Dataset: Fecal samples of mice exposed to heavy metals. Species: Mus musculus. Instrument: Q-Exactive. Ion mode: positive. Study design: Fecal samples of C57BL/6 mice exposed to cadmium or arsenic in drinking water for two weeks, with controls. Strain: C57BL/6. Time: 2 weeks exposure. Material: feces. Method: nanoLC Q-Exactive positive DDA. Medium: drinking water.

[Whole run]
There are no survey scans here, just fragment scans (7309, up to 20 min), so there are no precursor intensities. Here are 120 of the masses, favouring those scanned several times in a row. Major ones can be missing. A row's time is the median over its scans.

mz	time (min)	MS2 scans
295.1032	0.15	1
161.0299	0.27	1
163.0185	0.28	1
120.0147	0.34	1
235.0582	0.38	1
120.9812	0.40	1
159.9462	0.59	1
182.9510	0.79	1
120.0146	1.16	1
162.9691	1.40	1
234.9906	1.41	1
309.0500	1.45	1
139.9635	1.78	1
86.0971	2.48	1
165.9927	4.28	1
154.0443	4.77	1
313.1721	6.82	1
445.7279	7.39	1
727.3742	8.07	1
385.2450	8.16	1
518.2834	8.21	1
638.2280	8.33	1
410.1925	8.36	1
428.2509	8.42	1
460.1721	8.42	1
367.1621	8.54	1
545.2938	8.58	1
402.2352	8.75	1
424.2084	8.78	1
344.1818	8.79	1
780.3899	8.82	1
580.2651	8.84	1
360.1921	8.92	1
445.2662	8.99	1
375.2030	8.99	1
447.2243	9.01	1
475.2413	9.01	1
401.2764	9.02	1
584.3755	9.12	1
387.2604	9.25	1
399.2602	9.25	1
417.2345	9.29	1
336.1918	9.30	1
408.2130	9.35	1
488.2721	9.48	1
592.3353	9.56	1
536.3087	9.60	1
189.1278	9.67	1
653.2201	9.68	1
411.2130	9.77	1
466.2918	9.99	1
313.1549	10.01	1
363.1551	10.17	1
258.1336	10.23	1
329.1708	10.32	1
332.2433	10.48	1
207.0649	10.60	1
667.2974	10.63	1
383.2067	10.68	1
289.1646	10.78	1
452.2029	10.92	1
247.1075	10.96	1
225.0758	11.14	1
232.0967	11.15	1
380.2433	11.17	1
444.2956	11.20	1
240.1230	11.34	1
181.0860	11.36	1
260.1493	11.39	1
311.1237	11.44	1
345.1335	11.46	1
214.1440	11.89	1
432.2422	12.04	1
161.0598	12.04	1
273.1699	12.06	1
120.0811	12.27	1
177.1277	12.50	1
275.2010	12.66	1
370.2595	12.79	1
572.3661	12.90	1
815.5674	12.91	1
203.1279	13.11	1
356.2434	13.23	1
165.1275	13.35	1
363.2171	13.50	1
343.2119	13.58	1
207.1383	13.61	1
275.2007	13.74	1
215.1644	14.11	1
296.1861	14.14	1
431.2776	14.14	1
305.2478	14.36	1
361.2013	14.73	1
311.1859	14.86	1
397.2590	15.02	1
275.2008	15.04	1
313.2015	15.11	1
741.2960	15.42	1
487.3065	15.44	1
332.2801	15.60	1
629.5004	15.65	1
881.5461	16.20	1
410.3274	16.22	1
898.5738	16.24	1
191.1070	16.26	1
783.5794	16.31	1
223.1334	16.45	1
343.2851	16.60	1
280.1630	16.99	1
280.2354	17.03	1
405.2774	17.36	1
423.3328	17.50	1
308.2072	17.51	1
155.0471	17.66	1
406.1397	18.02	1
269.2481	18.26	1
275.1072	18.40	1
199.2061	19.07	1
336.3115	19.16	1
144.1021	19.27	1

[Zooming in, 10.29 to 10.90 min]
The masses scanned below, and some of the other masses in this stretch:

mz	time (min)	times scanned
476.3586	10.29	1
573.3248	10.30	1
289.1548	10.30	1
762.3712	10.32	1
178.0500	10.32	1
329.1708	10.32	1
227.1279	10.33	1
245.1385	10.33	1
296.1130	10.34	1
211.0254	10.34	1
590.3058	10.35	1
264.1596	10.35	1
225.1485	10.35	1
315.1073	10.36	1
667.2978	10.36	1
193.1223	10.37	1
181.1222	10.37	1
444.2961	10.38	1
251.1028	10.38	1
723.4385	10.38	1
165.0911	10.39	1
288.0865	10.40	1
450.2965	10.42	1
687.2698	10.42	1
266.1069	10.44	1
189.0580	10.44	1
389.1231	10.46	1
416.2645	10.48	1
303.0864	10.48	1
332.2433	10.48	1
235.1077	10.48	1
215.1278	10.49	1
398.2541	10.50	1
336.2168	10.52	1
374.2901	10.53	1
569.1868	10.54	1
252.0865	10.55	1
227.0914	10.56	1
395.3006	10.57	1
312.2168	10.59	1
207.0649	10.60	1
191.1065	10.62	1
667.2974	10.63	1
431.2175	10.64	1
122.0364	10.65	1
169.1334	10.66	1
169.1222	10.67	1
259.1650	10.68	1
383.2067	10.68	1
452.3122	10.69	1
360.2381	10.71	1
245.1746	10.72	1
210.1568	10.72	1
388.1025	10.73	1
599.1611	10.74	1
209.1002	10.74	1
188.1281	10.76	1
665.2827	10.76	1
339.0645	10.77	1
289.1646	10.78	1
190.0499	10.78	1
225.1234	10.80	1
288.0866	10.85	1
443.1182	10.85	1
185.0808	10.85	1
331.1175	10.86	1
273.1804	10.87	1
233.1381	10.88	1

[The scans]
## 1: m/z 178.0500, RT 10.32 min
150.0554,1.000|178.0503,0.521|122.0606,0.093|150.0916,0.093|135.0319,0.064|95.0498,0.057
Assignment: Likely formula C9H7NO3 ([M+H]+, ion C9H8NO3+). (p = 0.80).
Peaks: m/z 95.0498 C6H7O+; m/z 122.0606 C7H8NO+; m/z 150.0554 C8H8NO2+; m/z 178.0503 C9H8NO3+ (precursor)
Ranked candidates for C9H7NO3 [M+H]+: 5-Methoxyisatin, COc1ccc2c(c1)C(=O)C(=O)N2, p=0.18; something else, p=0.82

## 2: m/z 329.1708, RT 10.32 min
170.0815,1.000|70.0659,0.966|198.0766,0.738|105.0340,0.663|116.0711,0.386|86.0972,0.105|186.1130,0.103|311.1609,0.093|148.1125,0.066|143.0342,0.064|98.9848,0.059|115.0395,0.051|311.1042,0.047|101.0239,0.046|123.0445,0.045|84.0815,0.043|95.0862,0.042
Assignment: Likely formula C15H24N2O6 ([M+H]+, ion C15H25N2O6+). (p = 0.95). Class: Carboxylic acids and derivatives.
Peaks: m/z 70.0659 C4H8N+; m/z 84.0815 C5H10N+; m/z 86.0972 C5H12N+; m/z 95.0862 C7H11+; m/z 101.0239 C4H5O3+; m/z 105.0340 C7H5O+; m/z 115.0395 C5H7O3+; m/z 116.0711 C5H10NO2+; m/z 123.0445 C7H7O2+; m/z 143.0342 C6H7O4+; m/z 148.1125 C10H14N+; m/z 170.0815 C8H12NO3+; m/z 186.1130 C9H16NO3+; m/z 198.0766 C9H12NO4+; m/z 311.1609 C15H23N2O5+

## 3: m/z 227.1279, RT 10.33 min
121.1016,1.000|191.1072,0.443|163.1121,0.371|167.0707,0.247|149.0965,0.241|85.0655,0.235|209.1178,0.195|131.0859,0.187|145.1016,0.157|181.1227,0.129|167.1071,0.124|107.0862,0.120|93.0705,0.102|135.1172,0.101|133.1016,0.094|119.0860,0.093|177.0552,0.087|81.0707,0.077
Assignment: Ion formula C12H19O4+; adduct and structure open. (p = 1.00).
Peaks: m/z 81.0707 C6H9+; m/z 85.0655 C5H9O+; m/z 93.0705 C7H9+; m/z 107.0862 C8H11+; m/z 119.0860 C9H11+; m/z 121.1016 C9H13+; m/z 131.0859 C10H11+; m/z 133.1016 C10H13+; m/z 135.1172 C10H15+; m/z 145.1016 C11H13+; m/z 149.0965 C10H13O+; m/z 163.1121 C11H15O+; m/z 167.0707 C9H11O3+; m/z 167.1071 C10H15O2+; m/z 181.1227 C11H17O2+; m/z 191.1072 C12H15O2+; m/z 209.1178 C12H17O3+

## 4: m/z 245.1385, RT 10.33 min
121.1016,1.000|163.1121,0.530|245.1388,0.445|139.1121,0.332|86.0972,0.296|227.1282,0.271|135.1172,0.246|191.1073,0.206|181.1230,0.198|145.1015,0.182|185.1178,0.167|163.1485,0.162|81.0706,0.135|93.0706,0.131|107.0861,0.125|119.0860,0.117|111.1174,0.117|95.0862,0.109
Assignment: Level 4: C12H20O5 | [M+H]+.
Peaks: m/z 81.0706 C6H9+; m/z 93.0706 C7H9+; m/z 95.0862 C7H11+; m/z 107.0861 C8H11+; m/z 111.1174 C8H15+; m/z 119.0860 C9H11+; m/z 121.1016 C9H13+; m/z 135.1172 C10H15+; m/z 139.1121 C9H15O+; m/z 145.1015 C11H13+; m/z 163.1121 C11H15O+; m/z 181.1230 C11H17O2+; m/z 185.1178 C10H17O3+; m/z 191.1073 C12H15O2+; m/z 227.1282 C12H19O4+; m/z 245.1388 C12H21O5+ (precursor)

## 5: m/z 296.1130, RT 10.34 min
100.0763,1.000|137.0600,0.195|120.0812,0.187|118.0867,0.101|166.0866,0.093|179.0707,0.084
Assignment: Likely formula C14H17NO6 ([M+H]+, ion C14H18NO6+). (p = 0.94). Class: Carboxylic acids and derivatives.
Peaks: m/z 100.0763 C5H10NO+; m/z 118.0867 C5H12NO2+; m/z 120.0812 C8H10N+; m/z 137.0600 C8H9O2+; m/z 166.0866 C9H12NO2+; m/z 179.0707 C10H11O3+

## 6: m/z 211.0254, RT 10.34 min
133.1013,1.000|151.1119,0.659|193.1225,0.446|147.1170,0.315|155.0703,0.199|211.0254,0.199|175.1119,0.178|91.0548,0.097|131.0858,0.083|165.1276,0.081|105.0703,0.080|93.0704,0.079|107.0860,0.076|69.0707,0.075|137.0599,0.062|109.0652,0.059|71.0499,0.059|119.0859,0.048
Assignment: Fragments with one fitting formula: 91.0548 C7H7+.

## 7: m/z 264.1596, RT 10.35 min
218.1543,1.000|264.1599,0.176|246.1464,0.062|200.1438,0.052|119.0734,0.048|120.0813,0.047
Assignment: Likely formula C15H21NO3 ([M+H]+, ion C15H22NO3+). (p = 0.97). Class: Carboxylic acids and derivatives.
Peaks: m/z 120.0813 C8H10N+; m/z 200.1438 C14H18N+; m/z 218.1543 C14H20NO+; m/z 264.1599 C15H22NO3+ (precursor)

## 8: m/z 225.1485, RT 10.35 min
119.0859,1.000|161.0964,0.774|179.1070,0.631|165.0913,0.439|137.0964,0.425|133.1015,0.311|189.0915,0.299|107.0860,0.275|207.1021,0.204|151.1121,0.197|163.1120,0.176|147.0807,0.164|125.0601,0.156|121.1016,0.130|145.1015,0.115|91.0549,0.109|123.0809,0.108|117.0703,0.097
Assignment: Likely formula C13H20O3 ([M+H]+, ion C13H21O3+). (p = 0.76).
Peaks: m/z 91.0549 C7H7+; m/z 107.0860 C8H11+; m/z 117.0703 C9H9+; m/z 119.0859 C9H11+; m/z 121.1016 C9H13+; m/z 123.0809 C8H11O+; m/z 125.0601 C7H9O2+; m/z 133.1015 C10H13+; m/z 137.0964 C9H13O+; m/z 145.1015 C11H13+; m/z 147.0807 C10H11O+; m/z 151.1121 C10H15O+; m/z 161.0964 C11H13O+; m/z 163.1120 C11H15O+; m/z 165.0913 C10H13O2+; m/z 179.1070 C11H15O2+

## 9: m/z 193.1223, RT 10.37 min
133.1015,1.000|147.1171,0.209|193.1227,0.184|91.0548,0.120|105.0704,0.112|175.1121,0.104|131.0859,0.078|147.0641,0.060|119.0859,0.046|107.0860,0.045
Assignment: Ion formula C12H17O2+; adduct and structure open. (p = 1.00).
Peaks: m/z 91.0548 C7H7+; m/z 105.0704 C8H9+; m/z 107.0860 C8H11+; m/z 119.0859 C9H11+; m/z 131.0859 C10H11+; m/z 133.1015 C10H13+; m/z 147.1171 C11H15+; m/z 175.1121 C12H15O+; m/z 193.1227 C12H17O2+ (precursor)

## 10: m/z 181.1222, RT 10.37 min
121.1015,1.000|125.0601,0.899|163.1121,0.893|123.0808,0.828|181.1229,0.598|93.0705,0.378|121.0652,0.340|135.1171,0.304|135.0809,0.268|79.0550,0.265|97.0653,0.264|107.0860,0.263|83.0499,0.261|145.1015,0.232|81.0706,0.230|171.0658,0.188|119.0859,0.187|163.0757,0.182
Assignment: Ion formula C11H17O2+; adduct and structure open. (p = 1.00).
Peaks: m/z 79.0550 C6H7+; m/z 81.0706 C6H9+; m/z 83.0499 C5H7O+; m/z 93.0705 C7H9+; m/z 97.0653 C6H9O+; m/z 107.0860 C8H11+; m/z 119.0859 C9H11+; m/z 121.0652 C8H9O+; m/z 121.1015 C9H13+; m/z 123.0808 C8H11O+; m/z 125.0601 C7H9O2+; m/z 135.0809 C9H11O+; m/z 135.1171 C10H15+; m/z 145.1015 C11H13+; m/z 163.1121 C11H15O+; m/z 181.1229 C11H17O2+ (precursor)

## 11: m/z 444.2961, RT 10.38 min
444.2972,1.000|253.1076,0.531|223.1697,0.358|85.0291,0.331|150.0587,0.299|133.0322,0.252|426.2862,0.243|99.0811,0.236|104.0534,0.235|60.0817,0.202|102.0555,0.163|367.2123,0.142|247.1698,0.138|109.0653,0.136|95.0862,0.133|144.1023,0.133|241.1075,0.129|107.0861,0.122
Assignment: Likely formula C23H41NO7 ([M+H]+, ion C23H42NO7+). A better scan would help confirm this. (p = 0.71).
Peaks: m/z 60.0817 C3H10N+; m/z 85.0291 C4H5O2+; m/z 95.0862 C7H11+; m/z 99.0811 C6H11O+; m/z 102.0555 C4H8NO2+; m/z 107.0861 C8H11+; m/z 109.0653 C7H9O+; m/z 144.1023 C7H14NO2+; m/z 223.1697 C14H23O2+; m/z 241.1075 C12H17O5+; m/z 367.2123 C20H31O6+; m/z 426.2862 C23H40NO6+; m/z 444.2972 C23H42NO7+ (precursor)

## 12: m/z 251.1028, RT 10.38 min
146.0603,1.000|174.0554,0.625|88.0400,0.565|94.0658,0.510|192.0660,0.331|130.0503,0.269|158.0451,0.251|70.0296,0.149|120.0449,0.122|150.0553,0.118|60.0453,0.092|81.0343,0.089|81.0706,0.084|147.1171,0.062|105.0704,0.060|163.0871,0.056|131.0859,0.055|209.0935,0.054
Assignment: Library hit: N(C(C)=O)C(CC(=O)c1ccccc1N)C(=O)O; C12H14N2O4; [M+H]+.
Peaks: m/z 60.0453 C2H6NO+; m/z 70.0296 C3H4NO+; m/z 81.0343 C5H5O+; m/z 81.0706 C6H9+; m/z 88.0400 C3H6NO2+; m/z 94.0658 C6H8N+ (*c1ccccc1N); m/z 105.0704 C8H9+; m/z 120.0449 C7H6NO+ (*C(=O)c1ccccc1N); m/z 130.0503 C5H8NO3+ (*CC(NC(C)=O)C(=O)O); m/z 131.0859 C10H11+; m/z 146.0603 C9H8NO+; m/z 147.1171 C11H15+; m/z 150.0553 C8H8NO2+; m/z 158.0451 C6H8NO4+ (*C(=O)CC(NC(C)=O)C(=O)O); m/z 163.0871 C9H11N2O+; m/z 174.0554 C10H8NO2+; m/z 192.0660 C10H10NO3+ (*C(CC(=O)c1ccccc1N)C(=O)O); m/z 209.0935 C10H13N2O3+

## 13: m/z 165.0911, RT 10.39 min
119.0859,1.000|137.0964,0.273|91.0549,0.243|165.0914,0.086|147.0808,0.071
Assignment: Ion formula C10H13O2+; adduct and structure open. (p = 1.00).
Peaks: m/z 91.0549 C7H7+; m/z 119.0859 C9H11+; m/z 137.0964 C9H13O+; m/z 147.0808 C10H11O+; m/z 165.0914 C10H13O2+ (precursor)

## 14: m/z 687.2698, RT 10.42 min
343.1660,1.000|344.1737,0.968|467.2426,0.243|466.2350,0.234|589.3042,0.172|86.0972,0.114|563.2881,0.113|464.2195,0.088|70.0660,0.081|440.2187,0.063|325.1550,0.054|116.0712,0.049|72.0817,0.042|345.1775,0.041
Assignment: Fragments with one fitting formula: 86.0972 C5H12N+, 70.0660 C4H8N+.

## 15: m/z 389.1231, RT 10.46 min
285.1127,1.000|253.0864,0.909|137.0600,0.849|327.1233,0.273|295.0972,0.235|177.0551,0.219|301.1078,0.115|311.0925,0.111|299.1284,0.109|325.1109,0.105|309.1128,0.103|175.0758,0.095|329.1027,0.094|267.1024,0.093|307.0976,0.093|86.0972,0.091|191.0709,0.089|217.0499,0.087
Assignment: Likely formula C20H20O8 ([M+H]+, ion C20H21O8+). (p = 0.82).
Peaks: m/z 137.0600 C8H9O2+; m/z 175.0758 C11H11O2+; m/z 177.0551 C10H9O3+; m/z 191.0709 C11H11O3+; m/z 217.0499 C12H9O4+; m/z 253.0864 C16H13O3+; m/z 267.1024 C17H15O3+; m/z 285.1127 C17H17O4+; m/z 295.0972 C18H15O4+; m/z 299.1284 C18H19O4+; m/z 301.1078 C17H17O5+; m/z 307.0976 C19H15O4+; m/z 309.1128 C19H17O4+; m/z 311.0925 C18H15O5+; m/z 327.1233 C19H19O5+; m/z 329.1027 C18H17O6+

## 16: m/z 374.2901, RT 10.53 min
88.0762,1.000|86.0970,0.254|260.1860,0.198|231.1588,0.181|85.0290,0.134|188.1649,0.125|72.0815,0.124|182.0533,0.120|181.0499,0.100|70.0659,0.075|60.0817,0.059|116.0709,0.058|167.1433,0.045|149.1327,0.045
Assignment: Likely formula C20H39NO5 ([M+H]+, ion C20H40NO5+). A better scan would help confirm this. (p = 0.77).
Peaks: m/z 60.0817 C3H10N+; m/z 70.0659 C4H8N+; m/z 72.0815 C4H10N+; m/z 85.0290 C4H5O2+; m/z 86.0970 C5H12N+; m/z 88.0762 C4H10NO+; m/z 116.0709 C5H10NO2+; m/z 149.1327 C11H17+; m/z 167.1433 C11H19O+; m/z 188.1649 C10H22NO2+; m/z 260.1860 C13H26NO4+

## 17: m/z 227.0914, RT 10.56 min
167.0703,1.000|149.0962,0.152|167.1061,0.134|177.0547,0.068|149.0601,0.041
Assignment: Likely formula C11H14O5 ([M+H]+, ion C11H15O5+). A better scan would help confirm this. (p = 0.87).
Peaks: m/z 149.0601 C9H9O2+; m/z 149.0962 C10H13O+; m/z 167.0703 C9H11O3+; m/z 177.0547 C10H9O3+

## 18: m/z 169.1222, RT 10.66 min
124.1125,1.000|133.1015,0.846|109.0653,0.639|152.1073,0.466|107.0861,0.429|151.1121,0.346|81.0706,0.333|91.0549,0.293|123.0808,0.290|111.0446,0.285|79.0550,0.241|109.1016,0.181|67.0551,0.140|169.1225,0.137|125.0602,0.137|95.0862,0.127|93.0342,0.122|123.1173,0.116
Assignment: Likely formula C10H16O2 ([M+H]+, ion C10H17O2+). (p = 0.94).
Peaks: m/z 67.0551 C5H7+; m/z 79.0550 C6H7+; m/z 81.0706 C6H9+; m/z 91.0549 C7H7+; m/z 95.0862 C7H11+; m/z 107.0861 C8H11+; m/z 109.0653 C7H9O+; m/z 109.1016 C8H13+; m/z 111.0446 C6H7O2+; m/z 123.0808 C8H11O+; m/z 123.1173 C9H15+; m/z 125.0602 C7H9O2+; m/z 133.1015 C10H13+; m/z 151.1121 C10H15O+; m/z 169.1225 C10H17O2+ (precursor)

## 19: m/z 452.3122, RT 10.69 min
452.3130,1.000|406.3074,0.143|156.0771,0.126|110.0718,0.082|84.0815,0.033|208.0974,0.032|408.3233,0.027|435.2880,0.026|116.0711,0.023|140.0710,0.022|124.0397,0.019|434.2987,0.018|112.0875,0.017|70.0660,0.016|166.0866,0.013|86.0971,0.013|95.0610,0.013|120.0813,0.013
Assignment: Likely formula C24H41N3O5 ([M+H]+, ion C24H42N3O5+). A better scan would help confirm this. (p = 0.75).
Peaks: m/z 70.0660 C4H8N+; m/z 84.0815 C5H10N+; m/z 86.0971 C5H12N+; m/z 95.0610 C5H7N2+; m/z 110.0718 C5H8N3+; m/z 112.0875 C5H10N3+; m/z 116.0711 C5H10NO2+; m/z 120.0813 C8H10N+; m/z 124.0397 C6H6NO2+; m/z 140.0710 C7H10NO2+; m/z 156.0771 C6H10N3O2+; m/z 166.0866 C9H12NO2+; m/z 208.0974 C11H14NO3+; m/z 406.3074 C23H40N3O3+; m/z 408.3233 C23H42N3O3+; m/z 435.2880 C24H39N2O5+; m/z 452.3130 C24H42N3O5+ (precursor)

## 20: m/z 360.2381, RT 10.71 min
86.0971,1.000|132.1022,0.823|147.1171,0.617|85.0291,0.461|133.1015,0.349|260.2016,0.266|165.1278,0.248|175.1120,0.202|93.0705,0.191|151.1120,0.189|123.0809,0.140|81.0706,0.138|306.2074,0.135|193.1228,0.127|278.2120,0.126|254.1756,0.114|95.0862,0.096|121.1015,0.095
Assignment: Level 3: CAR 11:1;O2 | C18H33NO6 | [M+H]+.
Peaks: m/z 81.0706 C6H9+; m/z 85.0291 C4H5O2+; m/z 86.0971 C5H12N+; m/z 93.0705 C7H9+; m/z 95.0862 C7H11+; m/z 121.1015 C9H13+; m/z 123.0809 C8H11O+; m/z 132.1022 C6H14NO2+; m/z 133.1015 C10H13+; m/z 147.1171 C11H15+; m/z 151.1120 C10H15O+; m/z 165.1278 C11H17O+; m/z 175.1120 C12H15O+; m/z 193.1228 C12H17O2+; m/z 254.1756 C14H24NO3+; m/z 260.2016 C17H26NO+; m/z 278.2120 C17H28NO2+; m/z 306.2074 C18H28NO3+

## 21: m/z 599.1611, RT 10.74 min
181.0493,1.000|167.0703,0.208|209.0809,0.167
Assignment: Ion formula probably C26H31O16+.

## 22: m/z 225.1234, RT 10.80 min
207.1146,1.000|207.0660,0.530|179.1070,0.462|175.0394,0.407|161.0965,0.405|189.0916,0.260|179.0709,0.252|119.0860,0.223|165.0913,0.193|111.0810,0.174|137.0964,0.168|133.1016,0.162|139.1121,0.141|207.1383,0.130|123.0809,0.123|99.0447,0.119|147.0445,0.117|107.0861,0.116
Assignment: Likely formula C11H16N2O3 ([M+H]+, ion C11H17N2O3+). A better scan would help confirm this. (p = 0.91).
Peaks: m/z 99.0447 C5H7O2+; m/z 107.0861 C8H11+; m/z 111.0810 C7H11O+; m/z 119.0860 C9H11+; m/z 123.0809 C8H11O+; m/z 133.1016 C10H13+; m/z 137.0964 C9H13O+; m/z 139.1121 C9H15O+; m/z 147.0445 C9H7O2+; m/z 165.0913 C10H13O2+; m/z 179.0709 C10H11O3+; m/z 207.1146 C11H15N2O2+

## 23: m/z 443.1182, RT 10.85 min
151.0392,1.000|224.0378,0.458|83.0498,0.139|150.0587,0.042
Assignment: Formula candidates: C24H19N4O3S+ 0.13. Fragments with one fitting formula: 83.0498 C5H7O+.

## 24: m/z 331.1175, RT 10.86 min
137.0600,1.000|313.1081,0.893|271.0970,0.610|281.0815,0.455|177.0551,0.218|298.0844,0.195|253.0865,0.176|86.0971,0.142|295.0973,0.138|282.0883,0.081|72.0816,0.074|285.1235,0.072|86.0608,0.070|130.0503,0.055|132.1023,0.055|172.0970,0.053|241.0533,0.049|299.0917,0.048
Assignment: Formula candidates: C13H20ClN4O4+ 0.09; C10H25N2O6P2+ 0.08. Mass differences fit H2O to 313.1081, 2 H2O to 295.0973, C2H4O2 to 271.0970. Fragments with one fitting formula: 130.0503 C5H8NO3+, 86.0971 C5H12N+, 86.0608 C4H8NO+, 72.0816 C4H10N+.

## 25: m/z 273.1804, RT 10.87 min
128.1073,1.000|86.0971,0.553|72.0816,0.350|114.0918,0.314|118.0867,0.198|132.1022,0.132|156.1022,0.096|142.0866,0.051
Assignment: Likely formula C13H24N2O4 ([M+H]+, ion C13H25N2O4+). (p = 0.96). Class: Carboxylic acids and derivatives.
Peaks: m/z 72.0816 C4H10N+; m/z 86.0971 C5H12N+; m/z 114.0918 C6H12NO+; m/z 118.0867 C5H12NO2+; m/z 128.1073 C7H14NO+; m/z 132.1022 C6H14NO2+; m/z 142.0866 C7H12NO2+; m/z 156.1022 C8H14NO2+

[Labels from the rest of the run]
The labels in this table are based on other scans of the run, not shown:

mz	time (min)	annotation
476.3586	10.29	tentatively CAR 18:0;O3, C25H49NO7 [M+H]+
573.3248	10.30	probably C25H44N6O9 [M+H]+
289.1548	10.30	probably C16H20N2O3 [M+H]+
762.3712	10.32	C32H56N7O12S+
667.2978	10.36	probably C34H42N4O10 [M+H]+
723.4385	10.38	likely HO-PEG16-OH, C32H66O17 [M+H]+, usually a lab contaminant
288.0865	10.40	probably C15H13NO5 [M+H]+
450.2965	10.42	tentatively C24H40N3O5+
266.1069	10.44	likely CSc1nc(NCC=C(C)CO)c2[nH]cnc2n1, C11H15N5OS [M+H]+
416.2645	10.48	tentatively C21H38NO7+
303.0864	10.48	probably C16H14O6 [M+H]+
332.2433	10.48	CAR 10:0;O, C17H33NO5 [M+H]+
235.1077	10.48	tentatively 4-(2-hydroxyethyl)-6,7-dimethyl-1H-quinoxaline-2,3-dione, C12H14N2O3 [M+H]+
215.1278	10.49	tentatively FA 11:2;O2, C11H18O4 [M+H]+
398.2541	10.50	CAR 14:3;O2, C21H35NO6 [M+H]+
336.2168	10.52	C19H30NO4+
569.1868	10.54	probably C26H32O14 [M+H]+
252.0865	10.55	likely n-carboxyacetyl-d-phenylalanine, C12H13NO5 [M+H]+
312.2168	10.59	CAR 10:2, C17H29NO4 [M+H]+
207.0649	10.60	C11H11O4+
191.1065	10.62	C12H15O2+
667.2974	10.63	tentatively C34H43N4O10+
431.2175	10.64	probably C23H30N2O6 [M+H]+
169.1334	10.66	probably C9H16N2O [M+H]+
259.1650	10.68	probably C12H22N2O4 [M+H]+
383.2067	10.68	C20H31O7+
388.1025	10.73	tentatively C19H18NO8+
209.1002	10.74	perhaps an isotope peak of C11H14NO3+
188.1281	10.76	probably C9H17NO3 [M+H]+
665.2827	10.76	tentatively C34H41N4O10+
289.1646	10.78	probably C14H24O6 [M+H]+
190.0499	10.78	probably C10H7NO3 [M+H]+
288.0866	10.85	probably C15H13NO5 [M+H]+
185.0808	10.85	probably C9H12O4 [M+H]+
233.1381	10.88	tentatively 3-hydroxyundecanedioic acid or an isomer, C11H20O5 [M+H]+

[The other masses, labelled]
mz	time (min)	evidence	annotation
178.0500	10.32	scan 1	probably C9H7NO3 [M+H]+
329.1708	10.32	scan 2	probably C15H24N2O6 [M+H]+
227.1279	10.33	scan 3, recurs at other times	C12H19O4+ (perhaps background, or a peak's tail)
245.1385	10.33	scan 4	probably C12H20O5 [M+H]+
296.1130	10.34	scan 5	probably C14H17NO6 [M+H]+
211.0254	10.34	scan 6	no label
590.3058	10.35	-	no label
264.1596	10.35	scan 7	probably C15H21NO3 [M+H]+
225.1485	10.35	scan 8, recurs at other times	probably C13H20O3 [M+H]+ (perhaps background, or a peak's tail)
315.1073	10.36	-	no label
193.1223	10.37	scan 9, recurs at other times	C12H17O2+ (perhaps background, or a peak's tail)
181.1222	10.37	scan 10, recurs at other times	C11H17O2+ (perhaps background, or a peak's tail)
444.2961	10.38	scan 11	probably C23H41NO7 [M+H]+
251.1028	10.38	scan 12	putatively CC(=O)NC(CC(=O)c1ccccc1N)C(=O)O, C12H14N2O4 [M+H]+
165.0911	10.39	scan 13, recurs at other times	C10H13O2+ (perhaps background, or a peak's tail)
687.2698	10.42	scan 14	no label
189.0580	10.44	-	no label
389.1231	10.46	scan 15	probably C20H20O8 [M+H]+
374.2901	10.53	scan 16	probably C20H39NO5 [M+H]+
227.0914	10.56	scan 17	probably C11H14O5 [M+H]+
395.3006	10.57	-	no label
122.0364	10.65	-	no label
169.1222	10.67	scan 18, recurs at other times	probably C10H16O2 [M+H]+ (perhaps background, or a peak's tail)
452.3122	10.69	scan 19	probably C24H41N3O5 [M+H]+
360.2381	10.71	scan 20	CAR 11:1;O2, C18H33NO6 [M+H]+
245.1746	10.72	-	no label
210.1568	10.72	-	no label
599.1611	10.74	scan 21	tentatively C26H31O16+
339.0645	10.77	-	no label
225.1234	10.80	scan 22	probably C11H16N2O3 [M+H]+
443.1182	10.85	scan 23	no label
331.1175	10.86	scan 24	no label
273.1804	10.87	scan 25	probably C13H24N2O4 [M+H]+